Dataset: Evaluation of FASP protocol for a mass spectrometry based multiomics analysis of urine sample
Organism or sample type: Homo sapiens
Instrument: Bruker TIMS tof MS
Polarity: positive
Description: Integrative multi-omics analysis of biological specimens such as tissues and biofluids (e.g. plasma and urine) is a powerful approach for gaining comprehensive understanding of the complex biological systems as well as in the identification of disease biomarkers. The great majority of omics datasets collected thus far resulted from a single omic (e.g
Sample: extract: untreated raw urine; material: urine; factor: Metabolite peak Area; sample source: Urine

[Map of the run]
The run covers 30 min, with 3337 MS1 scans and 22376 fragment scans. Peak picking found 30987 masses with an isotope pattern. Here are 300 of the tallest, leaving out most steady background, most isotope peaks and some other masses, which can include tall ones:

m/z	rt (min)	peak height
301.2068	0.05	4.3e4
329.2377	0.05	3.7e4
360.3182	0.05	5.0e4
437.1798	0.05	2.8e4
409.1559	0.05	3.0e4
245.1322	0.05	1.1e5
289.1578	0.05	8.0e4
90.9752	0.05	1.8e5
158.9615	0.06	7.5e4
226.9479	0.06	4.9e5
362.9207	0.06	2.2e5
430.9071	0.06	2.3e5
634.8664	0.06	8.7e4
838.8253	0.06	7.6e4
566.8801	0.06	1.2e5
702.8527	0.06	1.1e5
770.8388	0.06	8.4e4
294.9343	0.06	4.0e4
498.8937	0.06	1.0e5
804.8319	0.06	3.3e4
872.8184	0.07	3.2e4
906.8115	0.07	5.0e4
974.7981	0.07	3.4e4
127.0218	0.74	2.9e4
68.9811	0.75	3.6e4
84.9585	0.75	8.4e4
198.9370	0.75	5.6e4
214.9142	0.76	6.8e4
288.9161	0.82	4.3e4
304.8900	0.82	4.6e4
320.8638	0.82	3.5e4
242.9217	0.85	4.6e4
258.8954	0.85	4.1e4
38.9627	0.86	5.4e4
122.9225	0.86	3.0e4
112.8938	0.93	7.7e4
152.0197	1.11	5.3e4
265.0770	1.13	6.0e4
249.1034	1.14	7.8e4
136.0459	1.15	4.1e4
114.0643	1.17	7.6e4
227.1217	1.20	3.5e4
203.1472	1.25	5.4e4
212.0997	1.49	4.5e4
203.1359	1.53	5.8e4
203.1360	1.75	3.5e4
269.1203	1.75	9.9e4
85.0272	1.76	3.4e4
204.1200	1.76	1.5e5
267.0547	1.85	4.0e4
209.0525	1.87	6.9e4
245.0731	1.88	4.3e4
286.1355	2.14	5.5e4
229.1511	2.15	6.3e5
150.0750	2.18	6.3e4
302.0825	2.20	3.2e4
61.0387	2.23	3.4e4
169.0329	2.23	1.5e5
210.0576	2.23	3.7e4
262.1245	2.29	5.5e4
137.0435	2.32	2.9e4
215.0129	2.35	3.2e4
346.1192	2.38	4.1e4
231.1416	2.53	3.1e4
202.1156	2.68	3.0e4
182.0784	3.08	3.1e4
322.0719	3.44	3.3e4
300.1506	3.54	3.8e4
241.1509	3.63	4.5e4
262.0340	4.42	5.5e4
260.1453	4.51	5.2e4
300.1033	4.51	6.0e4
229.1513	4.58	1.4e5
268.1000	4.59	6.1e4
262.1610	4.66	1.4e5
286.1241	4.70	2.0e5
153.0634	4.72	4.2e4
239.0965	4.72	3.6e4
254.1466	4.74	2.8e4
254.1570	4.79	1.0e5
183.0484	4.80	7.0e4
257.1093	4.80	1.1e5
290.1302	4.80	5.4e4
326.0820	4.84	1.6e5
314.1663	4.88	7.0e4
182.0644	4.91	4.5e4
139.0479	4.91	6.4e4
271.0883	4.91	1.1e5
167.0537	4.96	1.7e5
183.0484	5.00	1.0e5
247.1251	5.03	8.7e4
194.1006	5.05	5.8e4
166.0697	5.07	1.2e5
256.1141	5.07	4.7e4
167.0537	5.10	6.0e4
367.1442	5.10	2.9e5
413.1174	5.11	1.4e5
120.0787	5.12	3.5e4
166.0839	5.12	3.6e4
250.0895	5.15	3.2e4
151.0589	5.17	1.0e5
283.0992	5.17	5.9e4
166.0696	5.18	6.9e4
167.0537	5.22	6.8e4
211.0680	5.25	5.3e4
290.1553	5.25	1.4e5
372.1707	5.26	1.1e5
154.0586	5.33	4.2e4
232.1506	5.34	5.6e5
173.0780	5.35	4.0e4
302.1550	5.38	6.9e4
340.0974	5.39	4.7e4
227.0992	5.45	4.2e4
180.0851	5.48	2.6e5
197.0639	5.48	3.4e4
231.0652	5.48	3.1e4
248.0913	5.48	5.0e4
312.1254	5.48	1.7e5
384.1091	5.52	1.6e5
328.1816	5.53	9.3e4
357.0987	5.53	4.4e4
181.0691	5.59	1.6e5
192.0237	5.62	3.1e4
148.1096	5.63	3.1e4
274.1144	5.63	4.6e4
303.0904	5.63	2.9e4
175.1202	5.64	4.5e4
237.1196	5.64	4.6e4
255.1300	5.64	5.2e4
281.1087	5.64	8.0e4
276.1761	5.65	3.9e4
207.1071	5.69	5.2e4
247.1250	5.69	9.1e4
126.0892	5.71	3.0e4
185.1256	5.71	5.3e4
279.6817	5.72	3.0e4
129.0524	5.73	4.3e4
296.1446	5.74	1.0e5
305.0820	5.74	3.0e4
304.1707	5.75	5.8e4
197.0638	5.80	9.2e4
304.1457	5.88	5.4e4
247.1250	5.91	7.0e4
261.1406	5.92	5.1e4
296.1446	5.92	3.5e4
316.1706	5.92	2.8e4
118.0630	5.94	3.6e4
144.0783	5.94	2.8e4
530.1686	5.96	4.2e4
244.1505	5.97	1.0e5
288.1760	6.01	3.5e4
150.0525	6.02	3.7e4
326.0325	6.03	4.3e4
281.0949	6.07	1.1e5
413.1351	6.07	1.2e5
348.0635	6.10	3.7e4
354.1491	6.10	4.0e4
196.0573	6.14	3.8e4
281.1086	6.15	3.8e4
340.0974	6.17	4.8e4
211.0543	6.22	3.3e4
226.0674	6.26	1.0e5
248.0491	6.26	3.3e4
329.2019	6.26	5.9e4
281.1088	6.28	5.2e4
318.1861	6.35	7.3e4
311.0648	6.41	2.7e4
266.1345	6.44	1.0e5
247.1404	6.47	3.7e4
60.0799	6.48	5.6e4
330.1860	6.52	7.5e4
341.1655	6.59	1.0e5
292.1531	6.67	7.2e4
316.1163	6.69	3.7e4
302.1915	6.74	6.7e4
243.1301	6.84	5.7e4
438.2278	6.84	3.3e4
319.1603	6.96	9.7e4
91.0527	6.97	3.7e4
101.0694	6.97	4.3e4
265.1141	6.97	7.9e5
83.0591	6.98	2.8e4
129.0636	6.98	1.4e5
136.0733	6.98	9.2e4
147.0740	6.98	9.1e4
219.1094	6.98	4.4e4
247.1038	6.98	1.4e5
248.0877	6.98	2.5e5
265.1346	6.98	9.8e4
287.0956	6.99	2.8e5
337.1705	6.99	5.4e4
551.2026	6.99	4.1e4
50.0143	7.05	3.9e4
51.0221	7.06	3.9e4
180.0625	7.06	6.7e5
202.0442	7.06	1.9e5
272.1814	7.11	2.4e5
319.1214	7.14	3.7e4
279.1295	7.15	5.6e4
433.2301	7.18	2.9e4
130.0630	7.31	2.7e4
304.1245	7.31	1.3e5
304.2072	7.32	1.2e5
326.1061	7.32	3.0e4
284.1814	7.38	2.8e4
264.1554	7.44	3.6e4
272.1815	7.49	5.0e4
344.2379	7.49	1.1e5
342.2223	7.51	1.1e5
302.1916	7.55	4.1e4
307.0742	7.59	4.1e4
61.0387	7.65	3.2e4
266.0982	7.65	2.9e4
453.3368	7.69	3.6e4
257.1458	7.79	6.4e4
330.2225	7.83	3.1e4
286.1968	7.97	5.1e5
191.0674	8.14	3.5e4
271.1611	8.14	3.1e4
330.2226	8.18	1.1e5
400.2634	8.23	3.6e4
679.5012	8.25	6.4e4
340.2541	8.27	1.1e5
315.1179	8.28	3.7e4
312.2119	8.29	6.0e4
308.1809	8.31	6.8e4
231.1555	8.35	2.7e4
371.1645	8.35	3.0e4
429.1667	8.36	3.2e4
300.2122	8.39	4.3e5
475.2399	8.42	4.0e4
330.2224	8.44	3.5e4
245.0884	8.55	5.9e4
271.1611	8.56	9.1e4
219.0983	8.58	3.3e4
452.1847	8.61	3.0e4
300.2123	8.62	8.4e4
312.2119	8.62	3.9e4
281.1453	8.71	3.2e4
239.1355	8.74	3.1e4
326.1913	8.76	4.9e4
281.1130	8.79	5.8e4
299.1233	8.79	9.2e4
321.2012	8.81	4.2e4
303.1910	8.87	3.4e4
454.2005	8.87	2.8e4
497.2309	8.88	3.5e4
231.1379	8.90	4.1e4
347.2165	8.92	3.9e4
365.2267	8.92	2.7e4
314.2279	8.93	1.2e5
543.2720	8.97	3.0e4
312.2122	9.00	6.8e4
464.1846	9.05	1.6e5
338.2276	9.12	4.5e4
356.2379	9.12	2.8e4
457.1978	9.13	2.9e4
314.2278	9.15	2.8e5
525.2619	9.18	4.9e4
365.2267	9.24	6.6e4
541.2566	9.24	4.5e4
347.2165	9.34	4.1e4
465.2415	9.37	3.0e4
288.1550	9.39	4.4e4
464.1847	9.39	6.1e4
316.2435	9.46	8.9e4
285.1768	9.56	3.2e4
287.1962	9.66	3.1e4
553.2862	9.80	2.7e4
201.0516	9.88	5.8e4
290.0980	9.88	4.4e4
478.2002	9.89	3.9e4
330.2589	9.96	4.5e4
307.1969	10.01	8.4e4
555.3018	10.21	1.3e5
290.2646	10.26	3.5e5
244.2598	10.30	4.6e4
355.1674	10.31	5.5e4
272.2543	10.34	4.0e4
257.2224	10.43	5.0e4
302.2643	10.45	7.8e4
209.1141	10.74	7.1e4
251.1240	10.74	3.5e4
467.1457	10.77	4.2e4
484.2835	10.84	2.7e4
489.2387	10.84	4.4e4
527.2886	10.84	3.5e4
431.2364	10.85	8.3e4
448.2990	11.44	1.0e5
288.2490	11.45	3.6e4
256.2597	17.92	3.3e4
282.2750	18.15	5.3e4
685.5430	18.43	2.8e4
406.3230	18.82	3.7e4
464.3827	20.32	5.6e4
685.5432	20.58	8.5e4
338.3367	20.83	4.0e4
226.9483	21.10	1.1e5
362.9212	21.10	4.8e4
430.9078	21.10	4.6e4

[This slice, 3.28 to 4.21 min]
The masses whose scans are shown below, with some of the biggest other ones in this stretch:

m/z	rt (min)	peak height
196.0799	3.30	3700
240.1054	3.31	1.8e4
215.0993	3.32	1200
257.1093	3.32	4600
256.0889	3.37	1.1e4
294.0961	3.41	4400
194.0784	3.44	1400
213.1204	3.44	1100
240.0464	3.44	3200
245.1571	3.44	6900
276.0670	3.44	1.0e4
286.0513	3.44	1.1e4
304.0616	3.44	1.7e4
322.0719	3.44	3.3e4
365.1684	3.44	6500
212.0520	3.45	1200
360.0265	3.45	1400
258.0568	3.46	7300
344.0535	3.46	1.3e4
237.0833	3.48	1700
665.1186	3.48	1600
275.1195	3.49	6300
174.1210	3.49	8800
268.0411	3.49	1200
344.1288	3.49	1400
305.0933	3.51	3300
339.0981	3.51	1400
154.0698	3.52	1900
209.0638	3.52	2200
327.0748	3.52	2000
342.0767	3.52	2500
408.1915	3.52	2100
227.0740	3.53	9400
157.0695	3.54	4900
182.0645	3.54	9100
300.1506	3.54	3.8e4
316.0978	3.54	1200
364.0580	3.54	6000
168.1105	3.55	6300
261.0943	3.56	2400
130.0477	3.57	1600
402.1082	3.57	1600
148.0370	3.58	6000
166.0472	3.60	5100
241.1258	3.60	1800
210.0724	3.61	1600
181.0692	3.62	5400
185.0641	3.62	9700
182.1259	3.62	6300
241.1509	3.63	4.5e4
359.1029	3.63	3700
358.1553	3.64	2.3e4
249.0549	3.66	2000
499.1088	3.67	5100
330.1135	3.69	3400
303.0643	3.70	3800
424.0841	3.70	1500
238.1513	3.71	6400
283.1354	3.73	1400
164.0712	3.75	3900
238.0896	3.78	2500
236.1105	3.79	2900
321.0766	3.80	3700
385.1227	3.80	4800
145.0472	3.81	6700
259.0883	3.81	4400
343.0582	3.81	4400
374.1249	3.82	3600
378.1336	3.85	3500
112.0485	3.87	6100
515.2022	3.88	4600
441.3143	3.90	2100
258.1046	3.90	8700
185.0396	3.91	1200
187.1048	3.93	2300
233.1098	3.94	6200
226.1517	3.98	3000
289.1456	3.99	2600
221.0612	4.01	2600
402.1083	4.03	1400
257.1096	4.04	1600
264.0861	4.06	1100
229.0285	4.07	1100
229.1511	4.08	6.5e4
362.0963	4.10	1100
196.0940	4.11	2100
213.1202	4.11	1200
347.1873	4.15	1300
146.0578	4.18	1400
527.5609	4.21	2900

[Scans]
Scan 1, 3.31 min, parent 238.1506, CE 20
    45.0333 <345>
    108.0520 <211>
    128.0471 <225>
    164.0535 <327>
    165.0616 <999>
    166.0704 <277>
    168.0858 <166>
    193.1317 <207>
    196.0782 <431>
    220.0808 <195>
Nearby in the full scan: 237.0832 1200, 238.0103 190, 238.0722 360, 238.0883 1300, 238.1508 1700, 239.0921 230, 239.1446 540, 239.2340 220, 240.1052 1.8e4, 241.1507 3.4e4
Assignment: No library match. No confident formula. Small ions: 45.0333 C2H5O+. The spectrum may be mixed.

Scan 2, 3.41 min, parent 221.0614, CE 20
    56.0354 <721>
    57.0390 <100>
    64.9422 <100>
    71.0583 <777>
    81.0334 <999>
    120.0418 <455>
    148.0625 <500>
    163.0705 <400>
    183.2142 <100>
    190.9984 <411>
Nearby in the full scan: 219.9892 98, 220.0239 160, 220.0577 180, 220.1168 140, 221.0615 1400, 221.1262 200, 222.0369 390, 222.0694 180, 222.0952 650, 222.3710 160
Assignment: Ion C7H10N4NaO3+, likely [M+Na]+ of C7H10N4O3; structure open. Another ion of the same compound would help confirm this. Estimated probability 0.79.
Peak formulas, by exact mass: 120.0418: C5H7NNaO+ (loss of C2H3N3O2) | 81.0334: C5H5O+ (loss of C2H5N4NaO2) | 71.0583: C3H7N2+ (loss of C4H3N2NaO3)

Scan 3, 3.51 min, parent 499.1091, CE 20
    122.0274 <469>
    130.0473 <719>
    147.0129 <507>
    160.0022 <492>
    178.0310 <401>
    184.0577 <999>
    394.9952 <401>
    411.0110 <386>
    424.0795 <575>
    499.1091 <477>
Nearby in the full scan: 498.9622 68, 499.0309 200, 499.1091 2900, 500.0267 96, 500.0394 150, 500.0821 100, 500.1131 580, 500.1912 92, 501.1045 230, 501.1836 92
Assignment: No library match. No confident formula. Precursor loses C2H5NO2 to 424.0795.

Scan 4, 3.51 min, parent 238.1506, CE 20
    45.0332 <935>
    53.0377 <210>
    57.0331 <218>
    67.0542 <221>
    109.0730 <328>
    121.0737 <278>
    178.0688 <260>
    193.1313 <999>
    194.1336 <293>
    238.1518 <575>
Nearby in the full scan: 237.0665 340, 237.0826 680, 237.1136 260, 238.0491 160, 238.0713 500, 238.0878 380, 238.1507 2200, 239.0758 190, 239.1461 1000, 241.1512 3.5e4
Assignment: Best ion formula, uncertain: C12H20N3O2+. A better scan would help confirm this. Estimated probability 0.62.
Peak formulas, by exact mass: 238.1518: C12H20N3O2+ precursor | 193.1313: C11H17N2O+ (loss of CH3NO) | 121.0737: C7H9N2+ (loss of C5H11NO2) | 67.0542: C5H7+ (loss of C7H13N3O2) | 57.0331: C3H5O+ (loss of C9H15N3O) | 53.0377: C4H5+ (loss of C8H15N3O2) | 45.0332: C2H5O+ (loss of C10H15N3O)

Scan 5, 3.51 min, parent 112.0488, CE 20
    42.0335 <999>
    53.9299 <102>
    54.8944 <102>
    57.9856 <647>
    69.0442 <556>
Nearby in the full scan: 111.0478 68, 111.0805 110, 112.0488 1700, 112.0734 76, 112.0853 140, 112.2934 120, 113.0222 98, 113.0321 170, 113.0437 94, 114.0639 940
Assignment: Best ion formula, uncertain: C4H6N3O+. Estimated probability 0.83.
Chance of each structure for C4H5N3O [M+H]+: Cytosine, N=c1ccnc(O)[nH]1, p=0.14 | not listed, p=0.86
Peak formulas, by exact mass: 69.0442: C3H5N2+ (loss of HNCO) | 42.0335: C2H4N+ (loss of C2H2N2O)

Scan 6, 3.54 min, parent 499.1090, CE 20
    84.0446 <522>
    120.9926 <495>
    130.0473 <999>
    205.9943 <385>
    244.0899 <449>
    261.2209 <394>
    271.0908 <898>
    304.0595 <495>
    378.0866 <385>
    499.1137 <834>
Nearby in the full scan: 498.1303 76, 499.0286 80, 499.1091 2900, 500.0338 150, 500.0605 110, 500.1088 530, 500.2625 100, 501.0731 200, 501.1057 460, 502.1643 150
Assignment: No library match. No confident formula. Small ions: 84.0446 C4H6NO+. Often a marker: 84.0446 (glutamate or glutamine fragment); isomers are possible.

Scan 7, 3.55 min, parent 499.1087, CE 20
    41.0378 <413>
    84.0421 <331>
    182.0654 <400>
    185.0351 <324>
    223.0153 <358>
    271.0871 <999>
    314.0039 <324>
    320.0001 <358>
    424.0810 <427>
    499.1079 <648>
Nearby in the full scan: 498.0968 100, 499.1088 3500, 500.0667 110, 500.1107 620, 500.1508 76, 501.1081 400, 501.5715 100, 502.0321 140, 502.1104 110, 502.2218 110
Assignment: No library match. Ranked ion formulas (unconfirmed): C19H23N4O10S+ 0.08. Precursor loses C2H5NO2 to 424.0810. Small ions: 41.0378 C3H5+.

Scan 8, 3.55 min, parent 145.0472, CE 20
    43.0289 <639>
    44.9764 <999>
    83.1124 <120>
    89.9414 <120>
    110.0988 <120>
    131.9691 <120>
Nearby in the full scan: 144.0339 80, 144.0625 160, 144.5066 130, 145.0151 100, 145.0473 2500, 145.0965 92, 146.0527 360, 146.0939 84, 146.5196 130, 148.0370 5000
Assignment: Best ion formula, uncertain: C6H9O4+. A better scan would help confirm this. Much of the strong signal is not assigned to this ion.

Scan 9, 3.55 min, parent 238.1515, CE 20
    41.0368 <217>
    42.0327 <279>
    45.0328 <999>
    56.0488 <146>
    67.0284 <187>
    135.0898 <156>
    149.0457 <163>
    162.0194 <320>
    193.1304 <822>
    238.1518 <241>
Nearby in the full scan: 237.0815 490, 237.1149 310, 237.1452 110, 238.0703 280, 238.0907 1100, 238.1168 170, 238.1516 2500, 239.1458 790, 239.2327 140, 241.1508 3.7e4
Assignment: Best ion formula, uncertain: C12H20N3O2+. A better scan would help confirm this. Estimated probability 0.76.
Peak formulas, by exact mass: 238.1518: C12H20N3O2+ precursor | 193.1304: C11H17N2O+ (loss of CH3NO) | 135.0898: C8H11N2+ (loss of C4H9NO2) | 67.0284: C3H3N2+ (loss of C9H17NO2) | 56.0488: C3H6N+ (loss of C9H14N2O2) | 45.0328: C2H5O+ (loss of C10H15N3O) | 42.0327: C2H4N+ (loss of C10H16N2O2) | 41.0368: C3H5+ (loss of C9H15N3O2)

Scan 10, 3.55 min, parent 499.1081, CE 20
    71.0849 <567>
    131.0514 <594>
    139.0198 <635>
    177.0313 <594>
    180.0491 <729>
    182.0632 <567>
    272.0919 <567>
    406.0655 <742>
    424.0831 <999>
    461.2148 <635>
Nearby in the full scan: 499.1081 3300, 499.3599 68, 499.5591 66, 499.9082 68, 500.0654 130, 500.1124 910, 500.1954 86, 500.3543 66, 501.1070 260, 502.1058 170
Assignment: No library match. Ranked ion formulas (unconfirmed): C23H23N4O5S2+ 0.11. Small ions: 71.0849 C5H11+.

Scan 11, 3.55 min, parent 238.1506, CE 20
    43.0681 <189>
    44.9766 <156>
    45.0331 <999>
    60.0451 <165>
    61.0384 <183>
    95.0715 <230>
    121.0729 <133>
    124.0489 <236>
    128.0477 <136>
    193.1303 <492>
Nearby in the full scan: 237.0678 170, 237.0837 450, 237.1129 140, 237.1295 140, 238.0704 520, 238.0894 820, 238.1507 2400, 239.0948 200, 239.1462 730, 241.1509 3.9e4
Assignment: Best ion formula, uncertain: C12H20N3O2+. A better scan would help confirm this. Estimated probability 0.72.
Peak formulas, by exact mass: 193.1303: C11H17N2O+ (loss of CH3NO) | 128.0477: C9H6N+ | 124.0489: C5H6N3O+ (loss of C7H14O) | 60.0451: C2H6NO+ (loss of C10H14N2O) | 45.0331: C2H5O+ (loss of C10H15N3O)

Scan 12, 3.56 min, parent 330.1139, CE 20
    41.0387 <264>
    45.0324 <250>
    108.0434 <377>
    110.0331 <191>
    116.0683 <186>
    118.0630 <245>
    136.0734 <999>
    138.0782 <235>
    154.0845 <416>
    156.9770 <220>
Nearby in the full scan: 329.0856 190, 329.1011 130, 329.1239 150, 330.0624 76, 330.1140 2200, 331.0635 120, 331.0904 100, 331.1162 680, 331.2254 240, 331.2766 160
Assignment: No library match. No confident formula. Precursor loses C6H8O6 to 154.0845. Small ions: 116.0683 C5H10NO2+, 45.0324 C2H5O+, 41.0387 C3H5+.

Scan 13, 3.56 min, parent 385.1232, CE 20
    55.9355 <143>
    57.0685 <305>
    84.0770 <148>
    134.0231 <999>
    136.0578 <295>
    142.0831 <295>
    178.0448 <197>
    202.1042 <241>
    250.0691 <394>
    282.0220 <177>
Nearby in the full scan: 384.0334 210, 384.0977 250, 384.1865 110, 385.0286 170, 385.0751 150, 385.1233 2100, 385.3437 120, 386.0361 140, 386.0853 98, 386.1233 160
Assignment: Tentatively S-adenosylhomocysteine, Nc1ncnc2c1ncn2C1OC(CSCCC(N)C(=O)O)C(O)C1O (C14H20N6O5S, [M+H]+). Estimated probability 0.56.
Chance of each structure for C14H20N6O5S [M+H]+: S-adenosylhomocysteine, Nc1ncnc2c1ncn2C1OC(CSCCC(N)C(=O)O)C(O)C1O, p=0.56 | not listed, p=0.44
Peak formulas, by exact mass: 178.0448: C4H8N3O5+ | 134.0231: C7H4NO2+ | 57.0685: C4H9+

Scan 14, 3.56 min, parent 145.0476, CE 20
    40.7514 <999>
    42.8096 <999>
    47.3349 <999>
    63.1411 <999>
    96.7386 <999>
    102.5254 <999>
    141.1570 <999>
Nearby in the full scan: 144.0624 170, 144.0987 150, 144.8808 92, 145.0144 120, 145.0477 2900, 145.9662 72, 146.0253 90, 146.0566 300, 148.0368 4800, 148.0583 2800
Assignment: Best ion formula, uncertain: C6H9O4+. A better scan would help confirm this. Much of the strong signal is not assigned to this ion.

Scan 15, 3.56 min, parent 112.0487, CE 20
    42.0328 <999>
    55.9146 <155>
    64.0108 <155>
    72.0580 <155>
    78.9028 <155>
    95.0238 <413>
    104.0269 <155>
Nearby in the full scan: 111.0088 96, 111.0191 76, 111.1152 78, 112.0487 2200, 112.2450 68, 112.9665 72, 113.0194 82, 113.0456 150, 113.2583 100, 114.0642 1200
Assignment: Ion C4H6N3O+, likely [M+H]+ of C4H5N3O; structure open. A better scan would help confirm this. Estimated probability 0.89.
Chance of each structure for C4H5N3O [M+H]+: Cytosine, N=c1ccnc(O)[nH]1, p=0.28 | 4,6-dihydro-1,2,4-triazepin-5-one, O=C1CC=NN=CN1, p=0.03 | 2-methanimidoyl-1H-pyrazol-3-one, N=Cn1[nH]ccc1=O, p=0.03 | not listed, p=0.66
Peak formulas, by exact mass: 95.0238: C4H3N2O+ (loss of NH3) | 42.0328: C2H4N+ (loss of C2H2N2O)

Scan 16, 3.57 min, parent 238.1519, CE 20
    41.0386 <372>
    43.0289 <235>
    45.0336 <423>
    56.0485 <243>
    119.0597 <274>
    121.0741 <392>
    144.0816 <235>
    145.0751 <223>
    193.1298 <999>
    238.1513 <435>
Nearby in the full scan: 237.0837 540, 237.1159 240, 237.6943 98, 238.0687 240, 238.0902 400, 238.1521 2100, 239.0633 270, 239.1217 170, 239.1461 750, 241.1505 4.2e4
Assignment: Best ion formula, uncertain: C12H20N3O2+. A better scan would help confirm this. Estimated probability 0.77.
Peak formulas, by exact mass: 238.1513: C12H20N3O2+ precursor | 145.0751: C9H9N2+ | 144.0816: C10H10N+ | 121.0741: C7H9N2+ (loss of C5H11NO2) | 119.0597: C7H7N2+ (loss of C5H13NO2) | 56.0485: C3H6N+ (loss of C9H14N2O2) | 45.0336: C2H5O+ (loss of C10H15N3O) | 41.0386: C3H5+ (loss of C9H15N3O2)

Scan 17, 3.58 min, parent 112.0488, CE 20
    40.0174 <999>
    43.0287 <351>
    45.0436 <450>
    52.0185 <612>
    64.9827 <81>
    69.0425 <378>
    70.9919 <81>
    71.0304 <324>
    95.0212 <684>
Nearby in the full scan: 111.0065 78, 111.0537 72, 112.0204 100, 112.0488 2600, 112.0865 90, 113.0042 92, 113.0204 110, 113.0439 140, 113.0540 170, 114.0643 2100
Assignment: Tentatively Cytosine, N=c1ccnc(O)[nH]1 (C4H5N3O, [M+H]+). Estimated probability 0.60.
Chance of each structure for C4H5N3O [M+H]+: Cytosine, N=c1ccnc(O)[nH]1, p=0.60 | not listed, p=0.40
Peak formulas, by exact mass: 69.0425: C3H5N2+ (loss of HNCO) | 52.0185: C3H2N+ (loss of CH4N2O) | 40.0174: C2H2N+ (loss of C2H4N2O)

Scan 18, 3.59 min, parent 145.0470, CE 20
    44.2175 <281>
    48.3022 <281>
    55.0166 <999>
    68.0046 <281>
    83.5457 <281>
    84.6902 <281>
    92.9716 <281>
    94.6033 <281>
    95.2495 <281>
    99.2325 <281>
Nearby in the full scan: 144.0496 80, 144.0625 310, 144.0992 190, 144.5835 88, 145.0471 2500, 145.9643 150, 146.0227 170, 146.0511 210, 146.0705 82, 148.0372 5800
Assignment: Ion formula C6H9O4+; adduct and structure open. A better scan would help confirm this. Much of the strong signal is not assigned to this ion.

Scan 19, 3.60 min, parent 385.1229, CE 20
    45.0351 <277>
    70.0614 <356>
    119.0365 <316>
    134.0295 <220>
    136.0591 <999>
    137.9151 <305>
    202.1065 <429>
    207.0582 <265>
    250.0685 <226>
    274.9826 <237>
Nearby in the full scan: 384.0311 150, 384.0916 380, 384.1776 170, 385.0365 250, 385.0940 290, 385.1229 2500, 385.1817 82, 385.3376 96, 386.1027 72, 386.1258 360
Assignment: Tentatively S-adenosylhomocysteine, Nc1ncnc2c1ncn2C1OC(CSCCC(N)C(=O)O)C(O)C1O (C14H20N6O5S, [M+H]+). Estimated probability 0.58. Class: 5'-deoxyribonucleosides. A better scan would help confirm this.
Chance of each structure for C14H20N6O5S [M+H]+: S-adenosylhomocysteine, Nc1ncnc2c1ncn2C1OC(CSCCC(N)C(=O)O)C(O)C1O, p=0.58 | NC(CCS)C(=O)Nc1ncnc2c1ncn2C1OC(CO)C(O)C1O, p=0.03 | not listed, p=0.39
Peak formulas, by exact mass: 207.0582: C10H11N2OS+ (loss of C4H10N4O4) | 136.0591: C4H10NO4+ | 45.0351: C2H5O+

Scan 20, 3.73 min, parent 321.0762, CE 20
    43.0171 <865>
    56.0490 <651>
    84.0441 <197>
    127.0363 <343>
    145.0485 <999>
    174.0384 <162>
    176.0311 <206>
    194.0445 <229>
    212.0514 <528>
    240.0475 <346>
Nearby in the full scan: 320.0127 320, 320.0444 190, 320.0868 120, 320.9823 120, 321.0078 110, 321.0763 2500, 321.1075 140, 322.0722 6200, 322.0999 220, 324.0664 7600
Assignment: Best ion formula, uncertain: C12H17O10+. A better scan would help confirm this. Estimated probability 0.82.
Peak formulas, by exact mass: 145.0485: C6H9O4+ (loss of C6H8O6) | 43.0171: C2H3O+

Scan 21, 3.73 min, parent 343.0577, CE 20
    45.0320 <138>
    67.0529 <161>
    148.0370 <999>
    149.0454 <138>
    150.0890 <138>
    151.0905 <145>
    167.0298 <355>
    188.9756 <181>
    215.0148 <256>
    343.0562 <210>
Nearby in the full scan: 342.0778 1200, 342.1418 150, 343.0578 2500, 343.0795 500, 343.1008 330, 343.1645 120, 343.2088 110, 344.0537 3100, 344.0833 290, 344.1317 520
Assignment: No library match. No confident formula. Precursor loses C6H8O6 to 167.0298. Small ions: 45.0320 C2H5O+.

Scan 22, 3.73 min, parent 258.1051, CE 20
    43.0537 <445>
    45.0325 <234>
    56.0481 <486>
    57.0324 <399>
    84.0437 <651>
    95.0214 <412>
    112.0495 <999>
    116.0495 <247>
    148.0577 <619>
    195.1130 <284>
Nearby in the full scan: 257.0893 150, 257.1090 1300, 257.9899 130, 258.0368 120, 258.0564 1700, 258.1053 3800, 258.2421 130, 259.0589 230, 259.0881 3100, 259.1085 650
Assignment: Best ion formula, uncertain: C10H16N3O5+. A better scan would help confirm this. Estimated probability 0.82.
Peak formulas, by exact mass: 116.0495: C8H6N+ | 112.0495: C4H6N3O+ (loss of C6H10O4) | 84.0437: C4H6NO+ (loss of C6H10N2O4) | 57.0324: C3H5O+ | 56.0481: C3H6N+ | 45.0325: C2H5O+ | 43.0537: C3H7+

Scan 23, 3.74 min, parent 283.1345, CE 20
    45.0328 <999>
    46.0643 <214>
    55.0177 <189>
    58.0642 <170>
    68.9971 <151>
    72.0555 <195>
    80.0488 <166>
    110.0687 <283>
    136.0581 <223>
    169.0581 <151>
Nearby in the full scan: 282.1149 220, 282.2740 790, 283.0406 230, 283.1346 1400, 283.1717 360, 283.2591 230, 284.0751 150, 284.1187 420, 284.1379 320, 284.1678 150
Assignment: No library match. No confident formula. Small ions: 58.0642 C3H8N+, 55.0177 C3H3O+, 46.0643 C2H8N+, 45.0328 C2H5O+.

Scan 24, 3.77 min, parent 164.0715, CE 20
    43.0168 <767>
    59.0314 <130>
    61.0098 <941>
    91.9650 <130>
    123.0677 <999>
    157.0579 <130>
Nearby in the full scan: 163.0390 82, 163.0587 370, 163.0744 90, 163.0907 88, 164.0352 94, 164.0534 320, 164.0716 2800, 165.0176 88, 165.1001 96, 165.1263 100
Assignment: Best ion formula, uncertain: C6H14NO2S+. A better scan would help confirm this. Estimated probability 0.84.
Peak formulas, by exact mass: 61.0098: C2H5S+ (loss of C4H9NO2) | 43.0168: C2H3O+ (loss of C4H11NOS)

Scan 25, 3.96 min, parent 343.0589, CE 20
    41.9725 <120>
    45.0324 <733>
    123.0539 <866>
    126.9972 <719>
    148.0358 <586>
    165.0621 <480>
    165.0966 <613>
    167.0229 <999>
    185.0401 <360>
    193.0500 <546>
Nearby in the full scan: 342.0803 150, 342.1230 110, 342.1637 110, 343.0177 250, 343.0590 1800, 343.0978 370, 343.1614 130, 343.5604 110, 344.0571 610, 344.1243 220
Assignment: Best ion formula, uncertain: C12H16NaO10+. Another ion of the same compound would help confirm this. Much of the strong signal is not assigned to this ion.

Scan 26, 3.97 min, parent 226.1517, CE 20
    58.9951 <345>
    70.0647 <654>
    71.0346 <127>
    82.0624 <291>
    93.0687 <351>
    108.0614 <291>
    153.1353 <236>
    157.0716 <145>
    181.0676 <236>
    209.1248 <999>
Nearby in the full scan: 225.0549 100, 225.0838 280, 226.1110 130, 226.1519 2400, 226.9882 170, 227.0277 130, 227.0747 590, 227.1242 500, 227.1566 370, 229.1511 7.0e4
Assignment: Best ion formula, uncertain: C11H20N3O2+. A better scan would help confirm this.

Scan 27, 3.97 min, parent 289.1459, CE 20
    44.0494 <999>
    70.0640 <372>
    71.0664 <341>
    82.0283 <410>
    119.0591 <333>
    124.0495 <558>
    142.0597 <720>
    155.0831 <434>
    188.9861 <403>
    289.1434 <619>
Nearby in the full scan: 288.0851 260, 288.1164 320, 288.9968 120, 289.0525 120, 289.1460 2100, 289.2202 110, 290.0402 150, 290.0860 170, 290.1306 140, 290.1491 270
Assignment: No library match. No confident formula. Small ions: 70.0640 C4H8N+, 44.0494 C2H6N+. Often a marker: 70.0640 (proline immonium); isomers are possible.

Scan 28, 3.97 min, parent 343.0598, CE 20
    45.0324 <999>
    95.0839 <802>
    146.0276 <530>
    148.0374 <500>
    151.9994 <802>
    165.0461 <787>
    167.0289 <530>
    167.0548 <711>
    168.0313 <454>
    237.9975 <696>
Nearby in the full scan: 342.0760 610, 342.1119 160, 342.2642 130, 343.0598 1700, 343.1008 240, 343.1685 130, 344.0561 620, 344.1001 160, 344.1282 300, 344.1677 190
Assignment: Best ion formula, uncertain: C12H16NaO10+. Another ion of the same compound would help confirm this. Estimated probability 0.83.
Peak formulas, by exact mass: 167.0548: C5H11O6+ (loss of C7H5NaO4) | 167.0289: C6H8NaO4+ (loss of C6H8O6) | 45.0324: C2H5O+

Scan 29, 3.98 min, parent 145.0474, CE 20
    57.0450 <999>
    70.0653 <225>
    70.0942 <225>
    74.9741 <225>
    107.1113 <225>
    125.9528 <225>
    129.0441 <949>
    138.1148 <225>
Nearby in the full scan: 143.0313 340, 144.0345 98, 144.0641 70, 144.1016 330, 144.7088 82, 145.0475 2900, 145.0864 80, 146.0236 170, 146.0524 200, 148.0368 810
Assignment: This mass peaks at the same time as that of scan 20, whose fragments include this mass, so it may be a piece broken off in the ion source. Without that clue: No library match. No confident formula.

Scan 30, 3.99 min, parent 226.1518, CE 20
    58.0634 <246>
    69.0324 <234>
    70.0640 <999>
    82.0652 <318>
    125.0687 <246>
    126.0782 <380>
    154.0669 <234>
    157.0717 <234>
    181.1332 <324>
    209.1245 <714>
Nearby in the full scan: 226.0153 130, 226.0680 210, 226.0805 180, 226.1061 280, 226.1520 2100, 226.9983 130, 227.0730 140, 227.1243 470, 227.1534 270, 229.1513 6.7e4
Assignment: Best ion formula, uncertain: C11H20N3O2+. A better scan would help confirm this. Estimated probability 0.69.
Peak formulas, by exact mass: 181.1332: C10H17N2O+ (loss of CH3NO) | 125.0687: C6H9N2O+ (loss of C5H11NO) | 82.0652: C5H8N+ (loss of C6H12N2O2) | 70.0640: C4H8N+ (loss of C7H12N2O2) | 69.0324: C4H5O+ (loss of C7H15N3O) | 58.0634: C3H8N+ (loss of C8H12N2O2)

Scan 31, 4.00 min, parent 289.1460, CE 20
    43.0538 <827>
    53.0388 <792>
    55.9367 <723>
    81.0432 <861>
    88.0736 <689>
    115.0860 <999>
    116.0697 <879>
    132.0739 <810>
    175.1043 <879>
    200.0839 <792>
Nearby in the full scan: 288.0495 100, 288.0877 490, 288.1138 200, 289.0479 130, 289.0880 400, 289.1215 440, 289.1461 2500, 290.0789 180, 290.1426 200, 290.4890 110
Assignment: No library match. No confident formula. Small ions: 116.0697 C5H10NO2+, 115.0860 C5H11N2O+, 88.0736 C4H10NO+, 53.0388 C4H5+, 43.0538 C3H7+.

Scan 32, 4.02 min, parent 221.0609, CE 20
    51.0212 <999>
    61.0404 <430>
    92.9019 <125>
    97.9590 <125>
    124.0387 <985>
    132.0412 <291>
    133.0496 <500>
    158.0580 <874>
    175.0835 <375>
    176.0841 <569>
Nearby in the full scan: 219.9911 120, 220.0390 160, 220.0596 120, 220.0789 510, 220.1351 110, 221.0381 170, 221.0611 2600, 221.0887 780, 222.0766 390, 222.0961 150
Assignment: Best ion formula, uncertain: C7H10N4NaO3+. Another ion of the same compound would help confirm this. Estimated probability 0.62.
Peak formulas, by exact mass: 124.0387: C6H6NO2+ (loss of CH4N3NaO)

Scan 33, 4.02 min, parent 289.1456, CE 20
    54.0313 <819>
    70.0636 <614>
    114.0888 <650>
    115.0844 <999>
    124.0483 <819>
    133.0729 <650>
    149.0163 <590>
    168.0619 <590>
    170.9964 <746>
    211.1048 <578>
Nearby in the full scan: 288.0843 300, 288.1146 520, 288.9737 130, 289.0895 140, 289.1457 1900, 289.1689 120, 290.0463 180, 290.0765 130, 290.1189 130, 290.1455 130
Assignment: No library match. No confident formula. Small ions: 115.0844 C5H11N2O+, 70.0636 C4H8N+. Often a marker: 70.0636 (proline immonium); isomers are possible.

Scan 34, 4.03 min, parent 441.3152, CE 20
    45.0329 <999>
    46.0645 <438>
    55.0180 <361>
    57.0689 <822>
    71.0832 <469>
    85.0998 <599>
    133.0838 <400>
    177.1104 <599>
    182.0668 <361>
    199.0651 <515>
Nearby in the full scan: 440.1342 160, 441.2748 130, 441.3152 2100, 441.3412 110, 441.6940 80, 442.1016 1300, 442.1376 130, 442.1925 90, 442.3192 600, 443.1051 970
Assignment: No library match. No confident formula. Small ions: 85.0998 C6H13+, 57.0689 C4H9+, 55.0180 C3H3O+, 46.0645 C2H8N+, 45.0329 C2H5O+.

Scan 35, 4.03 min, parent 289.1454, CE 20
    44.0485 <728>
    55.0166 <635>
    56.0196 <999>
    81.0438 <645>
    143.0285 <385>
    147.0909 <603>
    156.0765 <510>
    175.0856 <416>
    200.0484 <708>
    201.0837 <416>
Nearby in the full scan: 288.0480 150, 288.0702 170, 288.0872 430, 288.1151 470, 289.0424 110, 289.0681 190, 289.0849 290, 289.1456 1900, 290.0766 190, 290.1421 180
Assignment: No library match. No confident formula. Small ions: 55.0166 C3H3O+, 44.0485 C2H6N+.

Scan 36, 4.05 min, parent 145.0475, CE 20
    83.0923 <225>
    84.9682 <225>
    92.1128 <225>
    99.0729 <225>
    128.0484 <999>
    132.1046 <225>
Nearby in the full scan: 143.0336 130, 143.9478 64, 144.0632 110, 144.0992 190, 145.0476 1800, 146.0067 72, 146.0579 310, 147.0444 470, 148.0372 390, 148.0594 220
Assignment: This mass peaks at the same time as that of scan 20, which has this ion among its fragments, so it may be a piece formed before the scan. Going by this scan only: Best ion formula, uncertain: C6H9O4+. A better scan would help confirm this. Much of the strong signal is not assigned to this ion.

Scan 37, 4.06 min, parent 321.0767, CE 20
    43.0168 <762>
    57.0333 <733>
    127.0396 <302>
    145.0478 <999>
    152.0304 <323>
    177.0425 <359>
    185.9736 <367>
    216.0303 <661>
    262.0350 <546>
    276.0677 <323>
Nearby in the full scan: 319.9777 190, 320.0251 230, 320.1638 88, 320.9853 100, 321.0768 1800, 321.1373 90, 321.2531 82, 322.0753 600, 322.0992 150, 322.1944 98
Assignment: Best ion formula, uncertain: C12H17O10+. A better scan would help confirm this. Estimated probability 0.87.
Peak formulas, by exact mass: 145.0478: C6H9O4+ (loss of C6H8O6) | 127.0396: C6H7O3+ (loss of C6H10O7) | 57.0333: C3H5O+ | 43.0168: C2H3O+

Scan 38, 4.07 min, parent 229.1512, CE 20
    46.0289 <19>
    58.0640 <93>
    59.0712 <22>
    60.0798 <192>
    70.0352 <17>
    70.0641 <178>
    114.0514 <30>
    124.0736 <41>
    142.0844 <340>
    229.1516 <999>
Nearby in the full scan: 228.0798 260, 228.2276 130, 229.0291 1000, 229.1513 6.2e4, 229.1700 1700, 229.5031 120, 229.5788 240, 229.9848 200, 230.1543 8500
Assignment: Tentatively Tmap, CC(C(=O)N1CCCC1C(=O)[O-])[N+](C)(C)C (C11H21N2O3, [M]+). Estimated probability 0.69. Class: Carboxylic acids and derivatives.
Chance of each structure for C11H20N2O3 [M]+: Tmap, CC(C(=O)N1CCCC1C(=O)[O-])[N+](C)(C)C, p=0.69 | not listed, p=0.31
Peak formulas, by exact mass: 229.1516: C11H21N2O3+ precursor | 142.0844: C7H12NO2+ (loss of C4H9NO) | 124.0736: C7H10NO+ (loss of C4H11NO2) | 70.0641: C4H8N+ (loss of C7H13NO3) | 60.0798: C3H10N+ (loss of C8H11NO3) | 58.0640: C3H8N+ (loss of C8H13NO3) | 46.0289: CH4NO+ (loss of C10H17NO2)

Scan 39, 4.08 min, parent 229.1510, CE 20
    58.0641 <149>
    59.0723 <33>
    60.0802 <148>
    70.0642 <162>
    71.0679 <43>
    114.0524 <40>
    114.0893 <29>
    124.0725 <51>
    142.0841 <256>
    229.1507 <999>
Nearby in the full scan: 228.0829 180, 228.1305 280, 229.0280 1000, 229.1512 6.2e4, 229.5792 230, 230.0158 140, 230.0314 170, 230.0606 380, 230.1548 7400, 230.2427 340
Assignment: Best ion formula, uncertain: C11H21N2O3+. Estimated probability 0.65.
Peak formulas, by exact mass: 142.0841: C7H12NO2+ (loss of C4H9NO) | 114.0893: C6H12NO+ (loss of C5H9NO2) | 70.0642: C4H8N+ (loss of C7H13NO3) | 60.0802: C3H10N+ (loss of C8H11NO3) | 58.0641: C3H8N+ (loss of C8H13NO3)

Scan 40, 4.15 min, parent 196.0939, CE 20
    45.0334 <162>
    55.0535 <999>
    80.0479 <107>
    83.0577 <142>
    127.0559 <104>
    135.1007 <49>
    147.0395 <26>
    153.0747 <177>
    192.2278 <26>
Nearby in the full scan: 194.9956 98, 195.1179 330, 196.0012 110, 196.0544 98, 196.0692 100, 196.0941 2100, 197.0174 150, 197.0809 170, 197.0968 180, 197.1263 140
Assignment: Best ion formula, uncertain: C10H14NO3+. A better scan would help confirm this. Estimated probability 0.88.
Peak formulas, by exact mass: 80.0479: C5H6N+ (loss of C5H8O3) | 55.0535: C4H7+ (loss of C6H7NO3) | 45.0334: C2H5O+ (loss of C8H9NO2)

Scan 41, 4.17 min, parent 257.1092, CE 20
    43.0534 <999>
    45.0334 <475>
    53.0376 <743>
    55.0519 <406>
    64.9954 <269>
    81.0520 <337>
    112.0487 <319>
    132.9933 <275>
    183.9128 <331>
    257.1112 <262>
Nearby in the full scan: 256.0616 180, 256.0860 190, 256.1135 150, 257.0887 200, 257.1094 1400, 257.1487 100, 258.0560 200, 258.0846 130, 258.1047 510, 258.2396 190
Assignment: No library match. Ranked ion formulas (unconfirmed): C11H17N2O5+ 0.35. Small ions: 45.0334 C2H5O+, 43.0534 C3H7+.

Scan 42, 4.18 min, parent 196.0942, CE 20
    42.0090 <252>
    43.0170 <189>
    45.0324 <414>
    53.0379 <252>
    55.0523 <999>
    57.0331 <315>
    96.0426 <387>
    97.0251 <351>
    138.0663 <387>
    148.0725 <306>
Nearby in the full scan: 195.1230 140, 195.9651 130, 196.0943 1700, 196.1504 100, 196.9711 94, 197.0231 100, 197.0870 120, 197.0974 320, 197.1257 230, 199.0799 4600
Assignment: Best ion formula, uncertain: C10H14NO3+. A better scan would help confirm this. Estimated probability 0.71.
Peak formulas, by exact mass: 96.0426: C5H6NO+ (loss of C5H8O2) | 57.0331: C3H5O+ (loss of C7H9NO2) | 55.0523: C4H7+ (loss of C6H7NO3) | 53.0379: C4H5+ (loss of C6H9NO3) | 45.0324: C2H5O+ (loss of C8H9NO2) | 43.0170: C2H3O+ (loss of C8H11NO2)

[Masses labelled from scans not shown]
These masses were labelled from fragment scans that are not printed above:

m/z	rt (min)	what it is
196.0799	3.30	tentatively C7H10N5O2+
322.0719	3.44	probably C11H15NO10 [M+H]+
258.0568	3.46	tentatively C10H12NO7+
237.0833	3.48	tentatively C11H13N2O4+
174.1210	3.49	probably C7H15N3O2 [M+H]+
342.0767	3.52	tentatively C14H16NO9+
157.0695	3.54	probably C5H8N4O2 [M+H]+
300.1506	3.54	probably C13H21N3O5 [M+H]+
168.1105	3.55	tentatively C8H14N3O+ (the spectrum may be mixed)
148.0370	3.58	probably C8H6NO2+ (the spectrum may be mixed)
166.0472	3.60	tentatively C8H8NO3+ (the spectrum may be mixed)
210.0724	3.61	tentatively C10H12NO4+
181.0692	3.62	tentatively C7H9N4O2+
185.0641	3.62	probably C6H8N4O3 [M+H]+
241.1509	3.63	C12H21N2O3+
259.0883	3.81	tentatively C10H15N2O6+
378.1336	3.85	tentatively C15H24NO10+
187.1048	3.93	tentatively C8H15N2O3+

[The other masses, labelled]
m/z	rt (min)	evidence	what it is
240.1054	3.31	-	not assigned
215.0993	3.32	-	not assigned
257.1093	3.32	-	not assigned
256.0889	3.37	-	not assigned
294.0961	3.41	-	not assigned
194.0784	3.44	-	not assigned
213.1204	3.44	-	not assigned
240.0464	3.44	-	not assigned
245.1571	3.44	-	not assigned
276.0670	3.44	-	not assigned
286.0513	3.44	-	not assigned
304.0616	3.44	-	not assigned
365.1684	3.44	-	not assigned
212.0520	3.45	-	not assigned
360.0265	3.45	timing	probably [M+K]+ of the molecule that gives 322.0719 (C11H15NO10)
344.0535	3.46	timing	probably [M+Na]+ of the molecule that gives 322.0719 (C11H15NO10)
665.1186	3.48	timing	probably [2M+Na]+ of the molecule that gives 322.0719 (C11H15NO10)
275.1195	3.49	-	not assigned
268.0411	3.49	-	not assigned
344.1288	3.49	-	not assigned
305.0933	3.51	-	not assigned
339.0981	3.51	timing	probably [M+NH4]+ of the molecule that gives 322.0719 (C11H15NO10)
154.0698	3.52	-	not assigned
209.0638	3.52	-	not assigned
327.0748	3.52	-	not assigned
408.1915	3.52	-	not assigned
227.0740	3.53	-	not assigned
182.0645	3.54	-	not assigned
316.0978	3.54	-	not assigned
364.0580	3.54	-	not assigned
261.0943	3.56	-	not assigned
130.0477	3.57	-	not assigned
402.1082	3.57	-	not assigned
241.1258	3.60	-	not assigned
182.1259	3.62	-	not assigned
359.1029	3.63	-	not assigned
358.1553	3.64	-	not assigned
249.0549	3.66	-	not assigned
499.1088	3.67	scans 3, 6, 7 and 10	not assigned
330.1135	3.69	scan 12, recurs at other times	not assigned (perhaps background, or a peak's tail)
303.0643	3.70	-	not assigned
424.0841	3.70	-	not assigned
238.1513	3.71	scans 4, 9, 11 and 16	tentatively C12H20N3O2+
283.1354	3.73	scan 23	not assigned
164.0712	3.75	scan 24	tentatively C6H14NO2S+
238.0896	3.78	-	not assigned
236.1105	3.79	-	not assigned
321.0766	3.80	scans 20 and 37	tentatively C12H17O10+
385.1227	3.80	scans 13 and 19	tentatively S-adenosylhomocysteine, C14H20N6O5S [M+H]+
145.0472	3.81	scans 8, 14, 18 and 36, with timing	C6H9O4+, probably an in-source fragment of the molecule that gives 321.0766 (tentatively C12H17O10+)
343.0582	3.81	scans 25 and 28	tentatively C12H16NaO10+ (the spectrum may be mixed)
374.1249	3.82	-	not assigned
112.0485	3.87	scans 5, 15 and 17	tentatively Cytosine, C4H5N3O [M+H]+
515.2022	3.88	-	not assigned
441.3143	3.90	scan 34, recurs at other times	not assigned (perhaps background, or a peak's tail)
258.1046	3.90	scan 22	tentatively C10H16N3O5+
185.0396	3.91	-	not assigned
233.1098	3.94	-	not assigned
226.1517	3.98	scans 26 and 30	tentatively C11H20N3O2+
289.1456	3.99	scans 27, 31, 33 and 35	not assigned
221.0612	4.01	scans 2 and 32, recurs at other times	probably C7H10N4O3 [M+Na]+ (perhaps background, or a peak's tail)
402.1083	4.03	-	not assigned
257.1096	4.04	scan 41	not assigned
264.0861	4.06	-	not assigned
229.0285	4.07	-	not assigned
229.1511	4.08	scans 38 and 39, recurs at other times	tentatively Tmap, C11H21N2O3 [M]+ (perhaps background, or a peak's tail)
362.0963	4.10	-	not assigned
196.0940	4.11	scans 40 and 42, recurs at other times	tentatively C10H14NO3+ (perhaps background, or a peak's tail)
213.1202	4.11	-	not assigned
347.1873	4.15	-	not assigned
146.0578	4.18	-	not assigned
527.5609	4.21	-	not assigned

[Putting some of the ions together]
- At 3.44 min, 5 masses probably come from one molecule, C11H15NO10: 322.0719 [M+H]+, 344.0535 [M+Na]+, 339.0981 [M+NH4]+, 360.0265 [M+K]+ and 665.1186 [2M+Na]+.